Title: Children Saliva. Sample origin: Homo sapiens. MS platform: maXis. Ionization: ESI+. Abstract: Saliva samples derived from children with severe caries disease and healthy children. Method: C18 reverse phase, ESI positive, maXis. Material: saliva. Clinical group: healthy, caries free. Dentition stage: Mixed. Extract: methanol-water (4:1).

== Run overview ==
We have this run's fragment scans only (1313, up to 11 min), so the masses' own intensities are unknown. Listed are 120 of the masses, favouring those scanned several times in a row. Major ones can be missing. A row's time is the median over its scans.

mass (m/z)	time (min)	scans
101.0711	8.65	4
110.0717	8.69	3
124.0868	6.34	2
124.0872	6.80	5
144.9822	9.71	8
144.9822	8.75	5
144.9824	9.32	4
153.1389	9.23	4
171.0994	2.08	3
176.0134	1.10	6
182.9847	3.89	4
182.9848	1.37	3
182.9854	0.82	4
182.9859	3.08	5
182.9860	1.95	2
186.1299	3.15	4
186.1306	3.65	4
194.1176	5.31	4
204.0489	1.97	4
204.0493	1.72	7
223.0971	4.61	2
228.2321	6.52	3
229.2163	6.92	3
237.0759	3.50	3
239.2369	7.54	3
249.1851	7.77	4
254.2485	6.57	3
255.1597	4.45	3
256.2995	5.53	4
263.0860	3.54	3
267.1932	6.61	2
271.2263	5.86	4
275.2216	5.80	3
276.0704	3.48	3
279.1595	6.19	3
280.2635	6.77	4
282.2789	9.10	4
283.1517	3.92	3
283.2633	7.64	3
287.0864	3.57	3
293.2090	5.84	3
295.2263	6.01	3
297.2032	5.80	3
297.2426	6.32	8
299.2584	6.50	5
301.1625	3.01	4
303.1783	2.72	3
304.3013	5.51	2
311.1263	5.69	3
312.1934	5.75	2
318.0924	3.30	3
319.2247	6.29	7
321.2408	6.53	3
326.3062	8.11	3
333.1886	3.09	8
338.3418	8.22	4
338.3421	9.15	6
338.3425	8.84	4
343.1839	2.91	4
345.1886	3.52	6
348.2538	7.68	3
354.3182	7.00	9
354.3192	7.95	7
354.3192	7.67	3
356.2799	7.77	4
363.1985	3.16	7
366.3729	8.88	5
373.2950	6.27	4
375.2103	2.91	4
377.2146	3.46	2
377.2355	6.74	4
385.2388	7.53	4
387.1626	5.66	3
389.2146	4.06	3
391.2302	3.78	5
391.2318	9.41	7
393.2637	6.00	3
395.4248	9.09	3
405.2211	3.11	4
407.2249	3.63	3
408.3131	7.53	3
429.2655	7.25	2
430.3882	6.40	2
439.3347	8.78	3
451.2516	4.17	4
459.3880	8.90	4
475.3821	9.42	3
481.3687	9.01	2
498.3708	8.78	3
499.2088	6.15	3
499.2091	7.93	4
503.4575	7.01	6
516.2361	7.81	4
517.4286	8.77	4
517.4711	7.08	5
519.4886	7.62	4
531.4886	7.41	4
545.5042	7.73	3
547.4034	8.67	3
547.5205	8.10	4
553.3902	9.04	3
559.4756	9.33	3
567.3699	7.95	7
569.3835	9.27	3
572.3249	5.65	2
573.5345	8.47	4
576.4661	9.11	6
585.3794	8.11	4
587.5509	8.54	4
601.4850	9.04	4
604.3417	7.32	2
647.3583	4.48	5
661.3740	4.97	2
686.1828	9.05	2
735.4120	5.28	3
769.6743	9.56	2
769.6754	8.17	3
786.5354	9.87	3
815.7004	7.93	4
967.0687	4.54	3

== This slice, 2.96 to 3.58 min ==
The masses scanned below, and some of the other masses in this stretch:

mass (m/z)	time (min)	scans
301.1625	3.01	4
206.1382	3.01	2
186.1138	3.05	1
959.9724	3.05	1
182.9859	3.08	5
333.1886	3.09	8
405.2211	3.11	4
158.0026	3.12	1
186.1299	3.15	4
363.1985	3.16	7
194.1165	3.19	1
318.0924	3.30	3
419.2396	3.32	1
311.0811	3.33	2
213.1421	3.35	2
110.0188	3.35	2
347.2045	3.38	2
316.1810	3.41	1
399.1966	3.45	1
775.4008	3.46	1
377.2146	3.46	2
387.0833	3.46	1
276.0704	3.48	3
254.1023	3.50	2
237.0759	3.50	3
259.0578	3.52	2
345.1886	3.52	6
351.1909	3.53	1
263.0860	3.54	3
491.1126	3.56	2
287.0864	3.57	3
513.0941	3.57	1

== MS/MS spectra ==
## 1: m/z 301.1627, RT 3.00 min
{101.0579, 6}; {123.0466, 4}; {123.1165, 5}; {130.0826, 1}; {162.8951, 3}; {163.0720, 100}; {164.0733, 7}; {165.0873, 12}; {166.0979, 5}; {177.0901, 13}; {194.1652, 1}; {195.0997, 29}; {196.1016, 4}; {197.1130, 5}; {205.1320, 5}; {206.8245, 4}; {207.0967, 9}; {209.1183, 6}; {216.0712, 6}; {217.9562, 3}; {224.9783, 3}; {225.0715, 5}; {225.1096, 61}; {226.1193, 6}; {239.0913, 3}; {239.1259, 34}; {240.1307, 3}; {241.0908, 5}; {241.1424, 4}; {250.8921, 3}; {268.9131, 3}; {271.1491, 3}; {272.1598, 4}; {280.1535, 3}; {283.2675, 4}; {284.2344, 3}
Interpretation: Likely formula C11H20N6O4 ([M+H]+, ion C11H21N6O4+).
Peaks: 239.1259: C9H15N6O2+ | 226.1193: C10H16N3O3+ | 225.1096: C8H13N6O2+ | 216.0712: C6H10N5O4+ | 195.0997: C7H11N6O+ | 177.0901: C9H11N3O+• | 166.0979: C8H12N3O+

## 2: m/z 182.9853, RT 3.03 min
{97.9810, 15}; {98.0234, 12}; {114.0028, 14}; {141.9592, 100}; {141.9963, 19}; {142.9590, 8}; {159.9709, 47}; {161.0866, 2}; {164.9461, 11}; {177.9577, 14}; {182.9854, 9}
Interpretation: Likely inorganic or metal-containing ion. This scan alone may not settle the call.

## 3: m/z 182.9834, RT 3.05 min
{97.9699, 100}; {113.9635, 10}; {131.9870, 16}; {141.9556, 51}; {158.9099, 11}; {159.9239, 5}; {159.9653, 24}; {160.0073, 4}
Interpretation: Likely inorganic or metal-containing ion.

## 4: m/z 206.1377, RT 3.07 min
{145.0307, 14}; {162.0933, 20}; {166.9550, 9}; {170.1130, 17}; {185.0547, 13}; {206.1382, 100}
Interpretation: Ion formula C9H20NO4+; adduct and structure open. This scan alone may not settle the call.

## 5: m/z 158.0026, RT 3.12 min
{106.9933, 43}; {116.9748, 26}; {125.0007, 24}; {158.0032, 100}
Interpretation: Likely inorganic or metal-containing ion. This scan alone may not settle the call.

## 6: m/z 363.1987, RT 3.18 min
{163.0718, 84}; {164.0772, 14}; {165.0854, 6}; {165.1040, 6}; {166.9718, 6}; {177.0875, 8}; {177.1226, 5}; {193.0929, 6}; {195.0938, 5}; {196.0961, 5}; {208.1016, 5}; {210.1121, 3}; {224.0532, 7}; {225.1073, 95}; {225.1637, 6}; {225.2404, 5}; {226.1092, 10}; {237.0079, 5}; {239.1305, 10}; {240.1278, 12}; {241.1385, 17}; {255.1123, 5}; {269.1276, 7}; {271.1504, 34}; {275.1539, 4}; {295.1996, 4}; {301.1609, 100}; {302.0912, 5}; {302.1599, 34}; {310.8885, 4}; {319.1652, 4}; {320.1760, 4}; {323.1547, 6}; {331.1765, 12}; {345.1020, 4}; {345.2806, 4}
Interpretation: Likely formula C13H26N6O6 ([M+H]+, ion C13H27N6O6+).
Peaks: 302.1599: C12H22N4O5+• | 301.1609: C11H21N6O4+ | 271.1504: C10H19N6O3+ | 241.1385: C8H21N2O6+ | 225.1073: C7H17N2O6+ | 196.0961: C10H14NO3+ | 193.0929: C5H13N4O4+ | 177.1226: C7H17N2O3+
Possible structures for C13H26N6O6 [M+H]+ (probability): COCN(CO)c1nc(N(CO)COC)nc(N(COC)COC)n1 (0.51) | COCN(COC)c1nc(N(CO)CO)nc(N(COC)COC)n1 (0.08) | other (0.41)

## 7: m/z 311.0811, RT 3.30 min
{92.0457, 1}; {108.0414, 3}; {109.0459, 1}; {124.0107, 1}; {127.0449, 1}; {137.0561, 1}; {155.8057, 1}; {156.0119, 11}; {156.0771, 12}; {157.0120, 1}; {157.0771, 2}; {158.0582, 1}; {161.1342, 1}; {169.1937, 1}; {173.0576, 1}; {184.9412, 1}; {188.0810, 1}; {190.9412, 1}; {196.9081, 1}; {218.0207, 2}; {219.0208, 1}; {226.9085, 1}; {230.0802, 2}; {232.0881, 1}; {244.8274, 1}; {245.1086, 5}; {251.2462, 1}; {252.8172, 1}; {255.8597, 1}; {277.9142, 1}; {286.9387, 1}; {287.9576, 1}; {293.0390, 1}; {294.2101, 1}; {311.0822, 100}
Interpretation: Likely Sulfadimethoxine, COc1cc(NS(=O)(=O)c2ccc(N)cc2)nc(OC)n1 (C12H14N4O4S, [M+H]+). Likely class: Benzene and substituted derivatives.
Peaks: 311.0822: C12H15N4O4S+ precursor | 230.0802: C11H10N4O2+• | 219.0208: C10H7N2O2S+ | 188.0810: C10H10N3O+ | 173.0576: C9H7N3O+• | 156.0771: C6H10N3O2+ (*Nc1cc(OC)nc(OC)n1) | 156.0119: C6H6NO2S+ (*S(=O)(=O)c1ccc(N)cc1) | 137.0561: C3H9N2O4+
Possible structures for C12H14N4O4S [M+H]+ (probability): Sulfadimethoxine, COc1cc(NS(=O)(=O)c2ccc(N)cc2)nc(OC)n1 (0.74) | sulphamoprine, COc1cc(OC)nc(NS(=O)(=O)c2ccc(N)cc2)n1 (0.09) | Sulfadoxine, COc1ncnc(NS(=O)(=O)c2ccc(N)cc2)c1OC (0.05) | other (0.12)

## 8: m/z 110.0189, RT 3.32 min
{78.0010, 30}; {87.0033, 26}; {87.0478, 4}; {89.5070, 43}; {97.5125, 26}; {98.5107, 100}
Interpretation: Likely inorganic or metal-containing ion. This scan alone may not settle the call.

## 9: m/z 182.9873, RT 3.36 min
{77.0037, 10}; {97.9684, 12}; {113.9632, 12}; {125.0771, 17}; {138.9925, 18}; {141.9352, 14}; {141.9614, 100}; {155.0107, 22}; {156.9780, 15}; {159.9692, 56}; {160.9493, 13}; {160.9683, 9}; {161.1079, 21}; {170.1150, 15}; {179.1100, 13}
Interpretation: Likely inorganic or metal-containing ion. This scan alone may not settle the call.

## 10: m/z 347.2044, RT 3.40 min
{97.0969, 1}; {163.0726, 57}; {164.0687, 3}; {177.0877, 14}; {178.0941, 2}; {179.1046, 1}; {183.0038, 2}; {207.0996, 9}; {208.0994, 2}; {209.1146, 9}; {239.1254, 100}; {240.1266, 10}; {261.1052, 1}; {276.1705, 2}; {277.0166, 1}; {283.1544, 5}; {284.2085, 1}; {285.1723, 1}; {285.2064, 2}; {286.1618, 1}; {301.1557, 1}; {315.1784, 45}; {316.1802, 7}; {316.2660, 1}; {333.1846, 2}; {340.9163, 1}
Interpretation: Tentatively COCNc1nc(N(COC)COC)nc(N(COC)COC)n1 (C13H26N6O5, [M+H]+). Likely class: Triazines.
Peaks: 315.1784: C12H23N6O4+ | 239.1254: C11H17N3O3+• | 163.0726: C6H7N6+
Possible structures for C13H26N6O5 [M+H]+ (probability): COCNc1nc(N(COC)COC)nc(N(COC)COC)n1 (0.67) | other (0.33)

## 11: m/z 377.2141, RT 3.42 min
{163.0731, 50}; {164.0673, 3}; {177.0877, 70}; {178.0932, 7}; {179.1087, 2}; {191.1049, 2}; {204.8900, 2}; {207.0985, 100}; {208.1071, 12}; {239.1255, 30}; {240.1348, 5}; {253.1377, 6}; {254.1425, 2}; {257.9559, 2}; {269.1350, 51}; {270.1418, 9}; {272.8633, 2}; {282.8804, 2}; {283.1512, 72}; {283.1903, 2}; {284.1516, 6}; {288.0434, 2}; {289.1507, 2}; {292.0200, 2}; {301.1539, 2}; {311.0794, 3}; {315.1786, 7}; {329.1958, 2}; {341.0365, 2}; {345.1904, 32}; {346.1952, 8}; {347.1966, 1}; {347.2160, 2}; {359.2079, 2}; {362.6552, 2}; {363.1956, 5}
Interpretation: [M+H]+ of C14H28N6O6; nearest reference COCN(CO)c1nc(N(COC)COC)nc(N(COC)COC)n1, or a close isomer.
Peaks: 283.1512: C11H19N6O3+ | 269.1350: C12H19N3O4+• | 239.1255: C11H17N3O3+• | 163.0731: C6H7N6+

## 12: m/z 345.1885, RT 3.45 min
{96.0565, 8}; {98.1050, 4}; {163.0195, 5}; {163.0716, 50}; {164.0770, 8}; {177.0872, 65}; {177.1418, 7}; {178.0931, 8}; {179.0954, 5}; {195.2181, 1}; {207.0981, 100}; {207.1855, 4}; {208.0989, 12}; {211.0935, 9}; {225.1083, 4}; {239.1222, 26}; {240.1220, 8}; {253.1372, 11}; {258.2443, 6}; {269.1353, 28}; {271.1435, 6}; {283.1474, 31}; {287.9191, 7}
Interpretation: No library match. No formula scored well.

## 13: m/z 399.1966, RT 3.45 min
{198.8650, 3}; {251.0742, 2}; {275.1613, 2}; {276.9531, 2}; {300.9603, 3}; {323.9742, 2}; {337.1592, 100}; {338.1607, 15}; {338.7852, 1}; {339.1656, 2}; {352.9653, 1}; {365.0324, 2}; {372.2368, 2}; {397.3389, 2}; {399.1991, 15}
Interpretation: Comes out with scan 11, and together they fit one molecule, C14H28N6O6, as [M+H]+ there and [M+Na]+ here. Likely COCN(CO)c1nc(N(COC)COC)nc(N(COC)COC)n1 (C14H28N6O6, [M+Na]+). Likely class: Organonitrogen compounds. This ion alone may not settle the call.

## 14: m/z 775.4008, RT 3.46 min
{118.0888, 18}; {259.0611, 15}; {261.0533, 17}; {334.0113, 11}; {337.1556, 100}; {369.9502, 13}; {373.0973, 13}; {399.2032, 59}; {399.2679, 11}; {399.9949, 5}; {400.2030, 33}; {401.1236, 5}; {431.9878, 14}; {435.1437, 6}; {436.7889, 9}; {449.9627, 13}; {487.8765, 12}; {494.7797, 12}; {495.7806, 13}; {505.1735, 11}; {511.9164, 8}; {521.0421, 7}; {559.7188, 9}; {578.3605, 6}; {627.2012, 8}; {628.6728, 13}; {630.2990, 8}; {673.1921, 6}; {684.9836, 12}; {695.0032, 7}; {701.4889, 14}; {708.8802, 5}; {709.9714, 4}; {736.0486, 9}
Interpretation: Elutes with scan 13, and together they fit one molecule, C14H28N6O6, as [M+Na]+ there and [2M+Na]+ here. Tentatively COCN(CO)c1nc(N(COC)COC)nc(N(COC)COC)n1 (C14H28N6O6, [2M+Na]+). Likely class: Organonitrogen compounds. This ion alone may not settle the call.

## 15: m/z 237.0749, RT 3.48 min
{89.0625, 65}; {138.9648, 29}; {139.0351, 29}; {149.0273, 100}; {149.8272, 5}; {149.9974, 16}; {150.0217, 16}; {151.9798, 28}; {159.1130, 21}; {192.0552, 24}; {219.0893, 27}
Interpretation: Ion formula C12H13O5+; adduct and structure open. This scan alone may not settle the call. Some main peaks are unassigned, so the spectrum may be mixed.

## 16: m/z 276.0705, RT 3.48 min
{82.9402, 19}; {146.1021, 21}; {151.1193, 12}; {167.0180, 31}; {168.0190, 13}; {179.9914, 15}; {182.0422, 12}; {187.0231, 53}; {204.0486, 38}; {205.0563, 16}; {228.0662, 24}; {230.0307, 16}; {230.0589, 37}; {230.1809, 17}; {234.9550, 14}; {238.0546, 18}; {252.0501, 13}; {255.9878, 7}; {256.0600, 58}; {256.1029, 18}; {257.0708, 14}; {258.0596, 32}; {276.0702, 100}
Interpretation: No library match. No formula scored well. Neutral losses: H2O to 258.0596, CH4S to 228.0662.

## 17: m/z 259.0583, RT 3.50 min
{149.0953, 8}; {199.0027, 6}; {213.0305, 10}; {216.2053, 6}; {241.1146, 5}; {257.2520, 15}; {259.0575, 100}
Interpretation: Best ion formula, uncertain: C12H12NaO5+. This ion alone may not settle the call.

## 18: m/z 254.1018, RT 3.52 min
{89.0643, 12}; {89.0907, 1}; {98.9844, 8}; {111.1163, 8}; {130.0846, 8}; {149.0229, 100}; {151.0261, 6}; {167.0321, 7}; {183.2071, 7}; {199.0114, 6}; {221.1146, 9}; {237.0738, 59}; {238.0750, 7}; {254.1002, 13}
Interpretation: Best ion formula, uncertain: C12H16NO5+. This scan alone may not settle the call.
Peaks: 254.1002: C12H16NO5+ precursor | 149.0229: C8H5O3+

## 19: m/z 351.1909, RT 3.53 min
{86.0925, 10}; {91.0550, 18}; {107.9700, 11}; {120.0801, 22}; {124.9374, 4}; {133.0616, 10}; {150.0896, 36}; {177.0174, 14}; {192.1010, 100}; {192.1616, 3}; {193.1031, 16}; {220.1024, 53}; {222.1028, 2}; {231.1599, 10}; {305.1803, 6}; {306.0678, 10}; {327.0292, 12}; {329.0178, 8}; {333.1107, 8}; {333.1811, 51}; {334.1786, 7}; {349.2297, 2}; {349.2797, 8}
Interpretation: Likely formula C18H26N2O5 ([M+H]+, ion C18H27N2O5+). This scan alone may not settle the call.
Peaks: 333.1811: C18H25N2O4+ | 231.1599: C12H23O4+ | 192.1010: C11H14NO2+ | 177.0174: C9H5O4+ | 133.0616: C4H9N2O3+ | 120.0801: C8H10N+ | 91.0550: C7H7+
Possible structures for C18H26N2O5 [M+H]+ (probability): CC(C)CC(NC(=O)C(Cc1ccccc1)NCCC(=O)O)C(=O)O (0.04) | CC(=O)NC(Cc1ccccc1)C(O)C(=O)NC(CC(C)C)C(=O)O (in silico) (0.04) | COc1ccc(CC(NC(C)=O)C(=O)NC(CC(C)C)C(=O)O)cc1 (0.03) | other (0.89)

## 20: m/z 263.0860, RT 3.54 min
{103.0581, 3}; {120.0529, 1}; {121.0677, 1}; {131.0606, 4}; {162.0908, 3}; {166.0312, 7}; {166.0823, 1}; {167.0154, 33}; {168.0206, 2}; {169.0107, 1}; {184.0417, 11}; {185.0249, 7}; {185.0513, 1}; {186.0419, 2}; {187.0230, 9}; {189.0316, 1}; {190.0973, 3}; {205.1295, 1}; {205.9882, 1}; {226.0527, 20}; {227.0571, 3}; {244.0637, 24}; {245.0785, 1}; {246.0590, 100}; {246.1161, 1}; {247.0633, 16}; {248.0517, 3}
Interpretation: Likely 4-(2-acetamidoethyl)benzenesulfonyl fluoride, CC(=O)NCCc1ccc(S(=O)(=O)F)cc1 (C10H12FNO3S, [M+NH4]+). Likely class: Benzene and substituted derivatives.
Peaks: 246.0590: C10H13FNO3S+ | 187.0230: C8H8FO2S+ (*CCc1ccc(S(=O)(=O)F)cc1) | 184.0417: C8H10NO2S+ | 167.0154: C8H7O2S+ | 166.0312: C8H8NOS+
Possible structures for C10H12FNO3S [M+NH4]+ (probability): 4-(2-acetamidoethyl)benzenesulfonyl fluoride, CC(=O)NCCc1ccc(S(=O)(=O)F)cc1 (0.74) | other (0.26)

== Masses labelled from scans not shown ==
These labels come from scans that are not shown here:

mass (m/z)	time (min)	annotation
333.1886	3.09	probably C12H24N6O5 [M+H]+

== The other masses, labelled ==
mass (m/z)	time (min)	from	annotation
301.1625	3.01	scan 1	probably C11H20N6O4 [M+H]+
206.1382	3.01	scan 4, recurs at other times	probably C9H20NO4+ (perhaps background, or a peak's tail)
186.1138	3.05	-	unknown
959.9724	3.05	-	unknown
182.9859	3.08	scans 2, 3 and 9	probably an inorganic or metal-containing ion
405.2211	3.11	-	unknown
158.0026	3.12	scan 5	probably an inorganic or metal-containing ion
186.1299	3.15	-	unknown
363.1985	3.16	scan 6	probably C13H26N6O6 [M+H]+
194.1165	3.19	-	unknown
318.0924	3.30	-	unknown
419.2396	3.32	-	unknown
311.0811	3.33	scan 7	likely Sulfadimethoxine, C12H14N4O4S [M+H]+, often an added standard
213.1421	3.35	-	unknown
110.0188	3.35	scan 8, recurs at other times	probably an inorganic or metal-containing ion (perhaps background, or a peak's tail)
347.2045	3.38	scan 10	tentatively COCNc1nc(N(COC)COC)nc(N(COC)COC)n1, C13H26N6O5 [M+H]+, usually a lab contaminant
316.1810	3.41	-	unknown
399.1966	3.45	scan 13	likely COCN(CO)c1nc(N(COC)COC)nc(N(COC)COC)n1, C14H28N6O6 [M+Na]+, usually a lab contaminant
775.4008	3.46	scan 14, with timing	probably [2M+Na]+ of the molecule that gives 399.1966 (likely COCN(CO)c1nc(N(COC)COC)nc(N(COC)COC)n1), usually a lab contaminant
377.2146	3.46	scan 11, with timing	probably [M+H]+ of the molecule that gives 399.1966 (likely COCN(CO)c1nc(N(COC)COC)nc(N(COC)COC)n1), usually a lab contaminant
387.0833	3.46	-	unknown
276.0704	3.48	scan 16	unknown
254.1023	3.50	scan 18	tentatively C12H16NO5+
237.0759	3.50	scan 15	probably C12H13O5+ (the spectrum may be mixed)
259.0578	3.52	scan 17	tentatively C12H12NaO5+
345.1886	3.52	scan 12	unknown
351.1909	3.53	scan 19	probably C18H26N2O5 [M+H]+
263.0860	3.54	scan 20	likely 4-(2-acetamidoethyl)benzenesulfonyl fluoride, C10H12FNO3S [M+NH4]+
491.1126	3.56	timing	probably [2M+H]+ of the molecule that gives 263.0860 (likely 4-(2-acetamidoethyl)benzenesulfonyl fluoride)
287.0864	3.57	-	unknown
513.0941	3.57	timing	probably [2M+Na]+ of the molecule that gives 263.0860 (likely 4-(2-acetamidoethyl)benzenesulfonyl fluoride)

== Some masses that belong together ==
- At 3.45 min, 3 masses probably come from one molecule, likely COCN(CO)c1nc(N(COC)COC)nc(N(COC)COC)n1 (C14H28N6O6), usually a lab contaminant: 399.1966 [M+Na]+, 377.2146 [M+H]+ and 775.4008 [2M+Na]+.
- At 3.54 min, 3 masses probably come from one molecule, likely 4-(2-acetamidoethyl)benzenesulfonyl fluoride (C10H12FNO3S): 263.0860 [M+NH4]+, 491.1126 [2M+H]+ and 513.0941 [2M+Na]+.